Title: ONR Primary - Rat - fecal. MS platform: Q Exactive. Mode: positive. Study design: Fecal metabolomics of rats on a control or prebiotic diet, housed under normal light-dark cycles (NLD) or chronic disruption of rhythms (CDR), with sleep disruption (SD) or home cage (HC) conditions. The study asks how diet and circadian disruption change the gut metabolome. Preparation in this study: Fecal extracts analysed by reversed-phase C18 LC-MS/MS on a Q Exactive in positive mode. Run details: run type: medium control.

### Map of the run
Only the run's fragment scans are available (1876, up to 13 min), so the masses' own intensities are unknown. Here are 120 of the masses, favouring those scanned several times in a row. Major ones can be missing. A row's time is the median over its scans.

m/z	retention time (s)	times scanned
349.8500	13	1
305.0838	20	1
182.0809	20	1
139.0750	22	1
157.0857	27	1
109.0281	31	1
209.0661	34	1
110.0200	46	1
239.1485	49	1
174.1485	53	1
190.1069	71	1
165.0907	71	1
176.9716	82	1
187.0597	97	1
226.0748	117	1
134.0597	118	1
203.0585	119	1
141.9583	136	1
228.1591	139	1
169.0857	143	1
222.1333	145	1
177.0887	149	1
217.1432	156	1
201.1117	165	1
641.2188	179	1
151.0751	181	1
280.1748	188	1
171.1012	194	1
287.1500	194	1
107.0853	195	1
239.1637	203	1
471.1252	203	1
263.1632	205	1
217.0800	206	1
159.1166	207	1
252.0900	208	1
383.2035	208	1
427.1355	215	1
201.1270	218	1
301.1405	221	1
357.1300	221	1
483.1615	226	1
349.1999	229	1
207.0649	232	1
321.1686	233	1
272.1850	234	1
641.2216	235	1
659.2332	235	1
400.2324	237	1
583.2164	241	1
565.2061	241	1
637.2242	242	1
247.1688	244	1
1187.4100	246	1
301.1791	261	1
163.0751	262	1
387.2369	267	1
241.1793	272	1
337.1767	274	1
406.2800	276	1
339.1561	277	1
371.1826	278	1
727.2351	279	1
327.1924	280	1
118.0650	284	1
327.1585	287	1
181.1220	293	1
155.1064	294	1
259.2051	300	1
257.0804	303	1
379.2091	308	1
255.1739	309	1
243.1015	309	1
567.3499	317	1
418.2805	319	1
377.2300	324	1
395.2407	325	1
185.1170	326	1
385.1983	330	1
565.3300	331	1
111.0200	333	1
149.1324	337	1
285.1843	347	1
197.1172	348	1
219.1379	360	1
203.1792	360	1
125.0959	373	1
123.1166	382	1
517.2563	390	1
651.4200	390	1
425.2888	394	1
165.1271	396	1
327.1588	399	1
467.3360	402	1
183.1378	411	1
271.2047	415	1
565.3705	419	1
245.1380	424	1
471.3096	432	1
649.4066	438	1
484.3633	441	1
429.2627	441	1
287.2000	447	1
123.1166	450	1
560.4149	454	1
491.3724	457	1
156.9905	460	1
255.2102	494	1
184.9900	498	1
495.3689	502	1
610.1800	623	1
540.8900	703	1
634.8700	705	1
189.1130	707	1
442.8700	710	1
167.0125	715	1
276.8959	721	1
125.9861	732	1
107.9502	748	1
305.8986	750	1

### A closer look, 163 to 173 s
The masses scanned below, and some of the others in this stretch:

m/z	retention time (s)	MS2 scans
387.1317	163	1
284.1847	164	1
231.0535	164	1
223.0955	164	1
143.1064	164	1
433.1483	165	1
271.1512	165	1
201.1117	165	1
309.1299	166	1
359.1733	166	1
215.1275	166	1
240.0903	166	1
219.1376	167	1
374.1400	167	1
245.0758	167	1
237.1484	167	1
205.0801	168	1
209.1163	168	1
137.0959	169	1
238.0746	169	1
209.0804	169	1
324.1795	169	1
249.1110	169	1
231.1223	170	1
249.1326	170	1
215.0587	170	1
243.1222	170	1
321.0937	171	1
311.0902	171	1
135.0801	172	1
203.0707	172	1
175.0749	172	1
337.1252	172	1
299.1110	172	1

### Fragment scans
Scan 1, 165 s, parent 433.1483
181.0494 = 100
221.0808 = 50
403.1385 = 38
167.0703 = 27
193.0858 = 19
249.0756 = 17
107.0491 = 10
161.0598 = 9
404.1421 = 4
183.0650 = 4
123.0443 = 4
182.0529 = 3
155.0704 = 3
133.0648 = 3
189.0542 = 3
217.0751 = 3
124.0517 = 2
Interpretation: C22H25O9+; most likely C22H24O9 as [M+H]+. No structure assigned.
Candidates for C22H24O9 [M+H]+, with the chance of each:
- C=C(C(=O)c1cc(OC)c(O)c(OC)c1)C(CO)C(=O)c1cc(OC)c(O)c(OC)c1, p=0.18
- COc1cc(C2OC(=O)C3C(c4cc(OC)c(O)c(OC)c4)OCC23)cc(OC)c1O (in silico), p=0.09
- something else, p=0.73
Fragment ions:
- 107.0491: C7H7O+
- 161.0598: C10H9O2+
- 167.0703: C9H11O3+
- 181.0494: C9H9O4+
- 193.0858: C11H13O3+
- 221.0808: C12H13O4+
- 249.0756: C13H13O5+
- 403.1385: C21H23O8+ (loss of CH2O)

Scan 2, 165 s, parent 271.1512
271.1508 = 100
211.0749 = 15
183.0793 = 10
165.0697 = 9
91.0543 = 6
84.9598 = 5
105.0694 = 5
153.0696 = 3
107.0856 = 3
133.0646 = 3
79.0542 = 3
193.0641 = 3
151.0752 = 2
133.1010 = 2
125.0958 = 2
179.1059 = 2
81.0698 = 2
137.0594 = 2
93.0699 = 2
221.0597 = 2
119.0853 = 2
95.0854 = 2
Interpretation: Likely inorganic or metal-containing ion. This scan alone may not settle the call.

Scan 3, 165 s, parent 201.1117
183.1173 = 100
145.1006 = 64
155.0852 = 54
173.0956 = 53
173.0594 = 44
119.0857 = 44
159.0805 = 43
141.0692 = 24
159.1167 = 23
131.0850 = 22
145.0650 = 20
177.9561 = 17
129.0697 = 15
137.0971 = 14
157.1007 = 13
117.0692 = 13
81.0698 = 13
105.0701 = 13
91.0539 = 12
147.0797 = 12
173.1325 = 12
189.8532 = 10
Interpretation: Ion formula probably C10H17O4+. Possibly formed in the source.

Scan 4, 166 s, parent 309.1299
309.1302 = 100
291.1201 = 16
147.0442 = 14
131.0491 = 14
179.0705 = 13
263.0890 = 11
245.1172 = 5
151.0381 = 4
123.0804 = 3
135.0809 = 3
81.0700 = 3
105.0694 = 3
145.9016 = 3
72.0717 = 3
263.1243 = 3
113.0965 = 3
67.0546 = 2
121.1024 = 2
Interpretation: Ion formula C14H22NaO6+; adduct and structure open. This scan alone may not settle the call.
Fragment ions:
- 67.0546: C5H7+
- 81.0700: C6H9+
- 105.0694: C8H9+
- 113.0965: C7H13O+
- 123.0804: C8H11O+
- 131.0491: C9H7O+
- 135.0809: C9H11O+
- 147.0442: C9H7O2+
- 151.0381: C8H7O3+
- 179.0705: C10H11O3+
- 263.0890: C12H16NaO5+ (loss of C2H6O)
- 291.1201: C14H20NaO5+ (loss of H2O)
- 309.1302: C14H22NaO6+ precursor

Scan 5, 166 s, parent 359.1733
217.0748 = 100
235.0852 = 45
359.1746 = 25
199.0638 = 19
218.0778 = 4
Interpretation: Likely metal adduct ion.

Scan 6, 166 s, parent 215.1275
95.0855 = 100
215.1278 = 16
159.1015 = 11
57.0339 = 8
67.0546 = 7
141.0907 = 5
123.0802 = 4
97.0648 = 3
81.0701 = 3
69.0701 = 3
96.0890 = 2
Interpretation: C11H19O4+; most likely C11H18O4 as [M+H]+. No structure assigned.
Fragment ions:
- 57.0339: C3H5O+
- 67.0546: C5H7+
- 95.0855: C7H11+
- 123.0802: C8H11O+ (loss of C3H8O3)
- 141.0907: C8H13O2+ (loss of C3H6O2)
- 159.1015: C8H15O3+ (loss of C3H4O)
- 215.1278: C11H19O4+ precursor

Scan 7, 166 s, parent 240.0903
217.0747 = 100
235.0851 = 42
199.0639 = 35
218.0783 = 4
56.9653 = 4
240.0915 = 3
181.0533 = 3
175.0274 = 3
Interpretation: Likely metal adduct ion.

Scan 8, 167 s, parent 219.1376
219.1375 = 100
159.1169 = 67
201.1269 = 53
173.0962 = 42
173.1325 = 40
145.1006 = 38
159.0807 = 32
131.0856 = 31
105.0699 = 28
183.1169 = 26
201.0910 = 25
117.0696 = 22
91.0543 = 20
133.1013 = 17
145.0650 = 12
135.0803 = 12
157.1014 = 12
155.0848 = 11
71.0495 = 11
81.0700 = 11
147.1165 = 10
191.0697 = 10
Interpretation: Ion formula C14H19O2+; adduct and structure open.
Fragment ions:
- 71.0495: C4H7O+
- 81.0700: C6H9+
- 91.0543: C7H7+
- 105.0699: C8H9+
- 117.0696: C9H9+
- 131.0856: C10H11+ (loss of C4H8O2)
- 133.1013: C10H13+ (loss of C4H6O2)
- 135.0803: C9H11O+ (loss of C5H8O)
- 145.0650: C10H9O+ (loss of C4H10O)
- 145.1006: C11H13+ (loss of C3H6O2)
- 147.1165: C11H15+ (loss of C3H4O2)
- 155.0848: C12H11+
- 157.1014: C12H13+ (loss of C2H6O2)
- 159.0807: C11H11O+ (loss of C3H8O)
- 159.1169: C12H15+ (loss of C2H4O2)
- 173.0962: C12H13O+ (loss of C2H6O)
- 173.1325: C13H17+ (loss of CH2O2)
- 183.1169: C14H15+ (loss of 2 H2O)
- 201.1269: C14H17O+ (loss of H2O)
- 219.1375: C14H19O2+ precursor

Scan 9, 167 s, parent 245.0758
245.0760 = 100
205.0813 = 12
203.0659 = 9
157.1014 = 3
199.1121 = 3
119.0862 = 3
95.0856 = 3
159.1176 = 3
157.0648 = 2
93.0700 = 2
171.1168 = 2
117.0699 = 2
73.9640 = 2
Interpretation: Neutral losses: C2H2O to 203.0659. Small ions: 157.1014 C12H13+, 117.0699 C9H9+, 93.0700 C7H9+. Ranked ion formulas (unconfirmed): C9H13N2O6+, score 0.14.

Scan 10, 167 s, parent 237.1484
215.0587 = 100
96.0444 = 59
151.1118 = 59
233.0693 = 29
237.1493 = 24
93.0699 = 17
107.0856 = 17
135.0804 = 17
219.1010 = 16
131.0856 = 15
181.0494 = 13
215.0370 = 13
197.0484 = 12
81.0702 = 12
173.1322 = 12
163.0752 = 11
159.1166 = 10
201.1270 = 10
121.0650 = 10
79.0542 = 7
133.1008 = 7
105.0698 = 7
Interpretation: Ion formula probably C14H21O3+.

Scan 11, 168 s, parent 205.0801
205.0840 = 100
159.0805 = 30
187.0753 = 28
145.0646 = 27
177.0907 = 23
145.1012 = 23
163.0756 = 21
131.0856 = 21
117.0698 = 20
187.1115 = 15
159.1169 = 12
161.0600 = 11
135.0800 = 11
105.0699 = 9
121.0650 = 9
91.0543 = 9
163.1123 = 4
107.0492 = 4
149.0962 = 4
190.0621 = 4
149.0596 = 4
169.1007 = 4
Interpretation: Small ions: 145.1012 C11H13+, 131.0856 C10H11+, 117.0698 C9H9+, 105.0699 C8H9+, 91.0543 C7H7+.

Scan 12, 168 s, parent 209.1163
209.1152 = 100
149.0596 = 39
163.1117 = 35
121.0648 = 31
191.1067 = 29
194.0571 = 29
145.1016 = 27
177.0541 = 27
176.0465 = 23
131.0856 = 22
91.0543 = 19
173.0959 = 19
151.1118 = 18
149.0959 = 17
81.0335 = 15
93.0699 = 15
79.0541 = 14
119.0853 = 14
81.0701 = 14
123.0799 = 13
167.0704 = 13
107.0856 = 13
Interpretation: Ion formula C12H17O3+; adduct and structure open.
Fragment ions:
- 79.0541: C6H7+
- 81.0335: C5H5O+
- 81.0701: C6H9+
- 91.0543: C7H7+
- 93.0699: C7H9+
- 107.0856: C8H11+
- 119.0853: C9H11+ (loss of C3H6O3)
- 121.0648: C8H9O+ (loss of C4H8O2)
- 123.0799: C8H11O+ (loss of C4H6O2)
- 131.0856: C10H11+ (loss of C2H6O3)
- 145.1016: C11H13+ (loss of CH2O2 + H2O)
- 149.0596: C9H9O2+ (loss of C3H8O)
- 149.0959: C10H13O+ (loss of C2H4O2)
- 151.1118: C10H15O+ (loss of C2H2O2)
- 163.1117: C11H15O+ (loss of CH2O2)
- 167.0704: C9H11O3+ (loss of C3H6)
- 173.0959: C12H13O+ (loss of 2 H2O)
- 191.1067: C12H15O2+ (loss of H2O)
- 209.1152: C12H17O3+ precursor

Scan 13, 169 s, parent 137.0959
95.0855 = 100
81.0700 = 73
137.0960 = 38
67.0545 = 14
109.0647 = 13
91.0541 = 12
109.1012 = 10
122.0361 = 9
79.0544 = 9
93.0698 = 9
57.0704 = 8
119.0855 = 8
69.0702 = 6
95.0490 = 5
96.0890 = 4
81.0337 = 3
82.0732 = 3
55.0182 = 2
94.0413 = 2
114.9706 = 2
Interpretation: Ion formula C9H13O+; adduct and structure open.
Fragment ions:
- 57.0704: C4H9+ (loss of C5H4O)
- 67.0545: C5H7+ (loss of C4H6O)
- 69.0702: C5H9+ (loss of C4H4O)
- 79.0544: C6H7+ (loss of C3H6O)
- 81.0700: C6H9+ (loss of C3H4O)
- 91.0541: C7H7+ (loss of C2H6O)
- 93.0698: C7H9+ (loss of C2H4O)
- 95.0490: C6H7O+ (loss of C3H6)
- 95.0855: C7H11+ (loss of C2H2O)
- 109.0647: C7H9O+ (loss of C2H4)
- 109.1012: C8H13+ (loss of CO)
- 119.0855: C9H11+ (loss of H2O)
- 137.0960: C9H13O+ precursor

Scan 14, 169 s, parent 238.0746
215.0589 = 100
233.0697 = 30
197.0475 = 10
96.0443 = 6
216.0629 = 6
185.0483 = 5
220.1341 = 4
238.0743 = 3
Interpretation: Likely metal adduct ion.

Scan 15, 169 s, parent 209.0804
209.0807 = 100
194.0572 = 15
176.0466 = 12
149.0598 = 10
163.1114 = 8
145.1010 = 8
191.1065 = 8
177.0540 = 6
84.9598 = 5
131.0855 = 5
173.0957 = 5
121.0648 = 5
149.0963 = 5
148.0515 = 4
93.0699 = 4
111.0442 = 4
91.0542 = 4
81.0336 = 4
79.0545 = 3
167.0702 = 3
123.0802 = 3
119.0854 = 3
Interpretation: Ion formula C11H13O4+; adduct and structure open.
Fragment ions:
- 79.0545: C6H7+
- 81.0336: C5H5O+
- 91.0542: C7H7+
- 93.0699: C7H9+
- 111.0442: C6H7O2+ (loss of C5H6O2)
- 119.0854: C9H11+ (loss of C2H2O4)
- 121.0648: C8H9O+ (loss of C3H4O3)
- 123.0802: C8H11O+ (loss of C3H2O3)
- 131.0855: C10H11+ (loss of CH2O4)
- 148.0515: C9H8O2+•
- 149.0598: C9H9O2+ (loss of C2H4O2)
- 167.0702: C9H11O3+ (loss of C2H2O)
- 176.0466: C10H8O3+•
- 177.0540: C10H9O3+ (loss of CH4O)
- 194.0572: C10H10O4+•
- 209.0807: C11H13O4+ precursor

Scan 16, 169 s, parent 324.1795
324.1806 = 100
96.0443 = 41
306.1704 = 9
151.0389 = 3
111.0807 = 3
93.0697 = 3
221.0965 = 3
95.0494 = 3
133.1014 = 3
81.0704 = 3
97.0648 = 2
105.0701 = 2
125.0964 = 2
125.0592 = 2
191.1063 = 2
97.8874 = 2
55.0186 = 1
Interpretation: Ion formula C17H26NO5+; adduct and structure open.
Candidates for C17H25NO5 [M+H]+, with the chance of each:
- CC(=CC(C)C(=O)CC(O)CC1CC(=O)N=C(O)C1)C1OC1C, p=0.29
- Hydroxyiso-9-methylstreptimidone, CC(=CC(C)O)C=C(C)C(=O)CC(O)CC1CC(=O)NC(=O)C1, p=0.04
- CCC1C2C(CCCN3C(=O)CCC23)OC12OC(=O)C(C)C2O, p=0.03
- something else, p=0.64
Fragment ions:
- 81.0704: C6H9+
- 93.0697: C7H9+
- 95.0494: C6H7O+
- 96.0443: C5H6NO+
- 97.0648: C6H9O+
- 105.0701: C8H9+
- 111.0807: C7H11O+
- 125.0592: C7H9O2+
- 125.0964: C8H13O+
- 133.1014: C10H13+
- 151.0389: C8H7O3+
- 191.1063: C12H15O2+
- 221.0965: C16H13O+
- 306.1704: C17H24NO4+ (loss of H2O)
- 324.1806: C17H26NO5+ precursor

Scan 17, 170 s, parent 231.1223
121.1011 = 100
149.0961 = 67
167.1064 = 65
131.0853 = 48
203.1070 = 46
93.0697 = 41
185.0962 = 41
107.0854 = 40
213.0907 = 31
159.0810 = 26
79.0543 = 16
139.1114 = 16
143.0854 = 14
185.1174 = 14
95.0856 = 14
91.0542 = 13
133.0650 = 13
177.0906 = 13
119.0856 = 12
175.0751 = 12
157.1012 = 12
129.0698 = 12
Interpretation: C11H19O5+; most likely C11H18O5 as [M+H]+. No structure assigned.
Fragment ions:
- 79.0543: C6H7+
- 91.0542: C7H7+
- 93.0697: C7H9+
- 95.0856: C7H11+
- 107.0854: C8H11+
- 119.0856: C9H11+
- 121.1011: C9H13+
- 129.0698: C10H9+
- 131.0853: C10H11+
- 133.0650: C9H9O+
- 139.1114: C9H15O+ (loss of C2H4O4)
- 149.0961: C10H13O+
- 159.0810: C11H11O+
- 167.1064: C10H15O2+ (loss of CH2O2 + H2O)
- 177.0906: C11H13O2+ (loss of 3 H2O)
- 185.1174: C10H17O3+ (loss of CH2O2)

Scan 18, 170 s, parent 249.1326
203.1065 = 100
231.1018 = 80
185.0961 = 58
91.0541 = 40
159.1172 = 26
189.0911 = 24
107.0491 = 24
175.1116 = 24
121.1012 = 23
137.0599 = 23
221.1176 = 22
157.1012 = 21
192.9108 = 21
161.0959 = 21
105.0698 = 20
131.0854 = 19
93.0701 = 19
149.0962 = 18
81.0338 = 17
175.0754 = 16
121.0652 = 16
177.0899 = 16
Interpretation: Ion formula C11H21O6+; adduct and structure open. Another ion of the same compound would help confirm this.

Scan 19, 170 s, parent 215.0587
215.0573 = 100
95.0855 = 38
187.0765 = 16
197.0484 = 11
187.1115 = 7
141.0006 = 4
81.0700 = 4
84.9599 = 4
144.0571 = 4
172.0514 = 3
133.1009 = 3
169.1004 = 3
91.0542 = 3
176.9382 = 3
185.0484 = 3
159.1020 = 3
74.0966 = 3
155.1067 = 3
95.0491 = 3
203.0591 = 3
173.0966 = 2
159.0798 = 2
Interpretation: Neutral losses: H2O to 197.0484. Small ions: 95.0855 C7H11+, 95.0491 C6H7O+, 91.0542 C7H7+, 81.0700 C6H9+.

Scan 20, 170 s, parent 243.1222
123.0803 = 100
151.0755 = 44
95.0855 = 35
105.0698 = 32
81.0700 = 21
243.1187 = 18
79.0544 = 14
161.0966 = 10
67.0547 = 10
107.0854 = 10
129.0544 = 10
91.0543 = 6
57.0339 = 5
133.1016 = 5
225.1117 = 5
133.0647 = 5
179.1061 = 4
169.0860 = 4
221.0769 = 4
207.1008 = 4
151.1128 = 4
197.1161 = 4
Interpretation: Ion formula C12H19O5+; adduct and structure open.
Fragment ions:
- 57.0339: C3H5O+
- 67.0547: C5H7+
- 79.0544: C6H7+
- 81.0700: C6H9+
- 91.0543: C7H7+
- 95.0855: C7H11+
- 105.0698: C8H9+
- 107.0854: C8H11+
- 123.0803: C8H11O+
- 129.0544: C6H9O3+
- 133.0647: C9H9O+
- 133.1016: C10H13+
- 151.0755: C9H11O2+ (loss of C3H8O3)
- 161.0966: C11H13O+
- 169.0860: C9H13O3+ (loss of C3H6O2)
- 179.1061: C11H15O2+ (loss of CH2O2 + H2O)
- 207.1008: C12H15O3+ (loss of 2 H2O)
- 225.1117: C12H17O4+ (loss of H2O)

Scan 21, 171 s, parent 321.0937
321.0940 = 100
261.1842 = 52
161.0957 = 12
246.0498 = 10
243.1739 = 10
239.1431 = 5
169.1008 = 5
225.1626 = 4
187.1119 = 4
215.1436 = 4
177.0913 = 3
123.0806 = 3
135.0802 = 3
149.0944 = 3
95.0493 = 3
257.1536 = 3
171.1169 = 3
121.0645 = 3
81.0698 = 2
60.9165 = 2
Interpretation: Small ions: 169.1008 C13H13+, 135.0802 C9H11O+, 123.0806 C8H11O+, 95.0493 C6H7O+.

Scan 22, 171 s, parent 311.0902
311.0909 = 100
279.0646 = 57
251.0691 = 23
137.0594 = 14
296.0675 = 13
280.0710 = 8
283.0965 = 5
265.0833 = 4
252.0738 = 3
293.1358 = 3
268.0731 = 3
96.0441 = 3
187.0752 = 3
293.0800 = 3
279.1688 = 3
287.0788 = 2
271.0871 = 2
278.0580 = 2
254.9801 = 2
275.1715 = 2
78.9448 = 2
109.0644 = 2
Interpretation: Ion formula C18H15O5+; adduct and structure open.
Fragment ions:
- 137.0594: C8H9O2+
- 187.0752: C12H11O2+
- 279.0646: C17H11O4+ (loss of CH4O)
- 283.0965: C17H15O4+ (loss of CO)
- 293.0800: C18H13O4+ (loss of H2O)
- 296.0675: C17H12O5+•
- 311.0909: C18H15O5+ precursor

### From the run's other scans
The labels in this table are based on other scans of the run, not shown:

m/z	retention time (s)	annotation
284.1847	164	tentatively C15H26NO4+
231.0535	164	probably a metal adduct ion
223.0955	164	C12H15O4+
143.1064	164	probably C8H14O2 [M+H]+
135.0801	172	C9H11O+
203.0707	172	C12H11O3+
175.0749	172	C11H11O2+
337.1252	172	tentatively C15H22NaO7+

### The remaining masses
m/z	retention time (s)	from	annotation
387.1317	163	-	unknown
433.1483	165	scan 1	probably C22H24O9 [M+H]+
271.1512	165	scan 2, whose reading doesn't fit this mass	unknown
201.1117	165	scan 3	tentatively C10H17O4+
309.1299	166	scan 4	probably C14H22NaO6+
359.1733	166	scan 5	probably a metal adduct ion
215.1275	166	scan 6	probably C11H18O4 [M+H]+
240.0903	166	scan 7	probably a metal adduct ion
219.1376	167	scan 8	C14H19O2+
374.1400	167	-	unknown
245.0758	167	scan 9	unknown
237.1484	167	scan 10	tentatively C14H21O3+
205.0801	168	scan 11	unknown
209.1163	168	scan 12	C12H17O3+
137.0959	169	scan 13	C9H13O+
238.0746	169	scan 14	probably a metal adduct ion
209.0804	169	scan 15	C11H13O4+
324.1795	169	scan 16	C17H26NO5+
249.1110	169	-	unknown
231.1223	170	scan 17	probably C11H18O5 [M+H]+
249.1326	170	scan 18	probably C11H21O6+
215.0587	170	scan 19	unknown
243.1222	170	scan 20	C12H19O5+
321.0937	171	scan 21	unknown
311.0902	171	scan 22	C18H15O5+
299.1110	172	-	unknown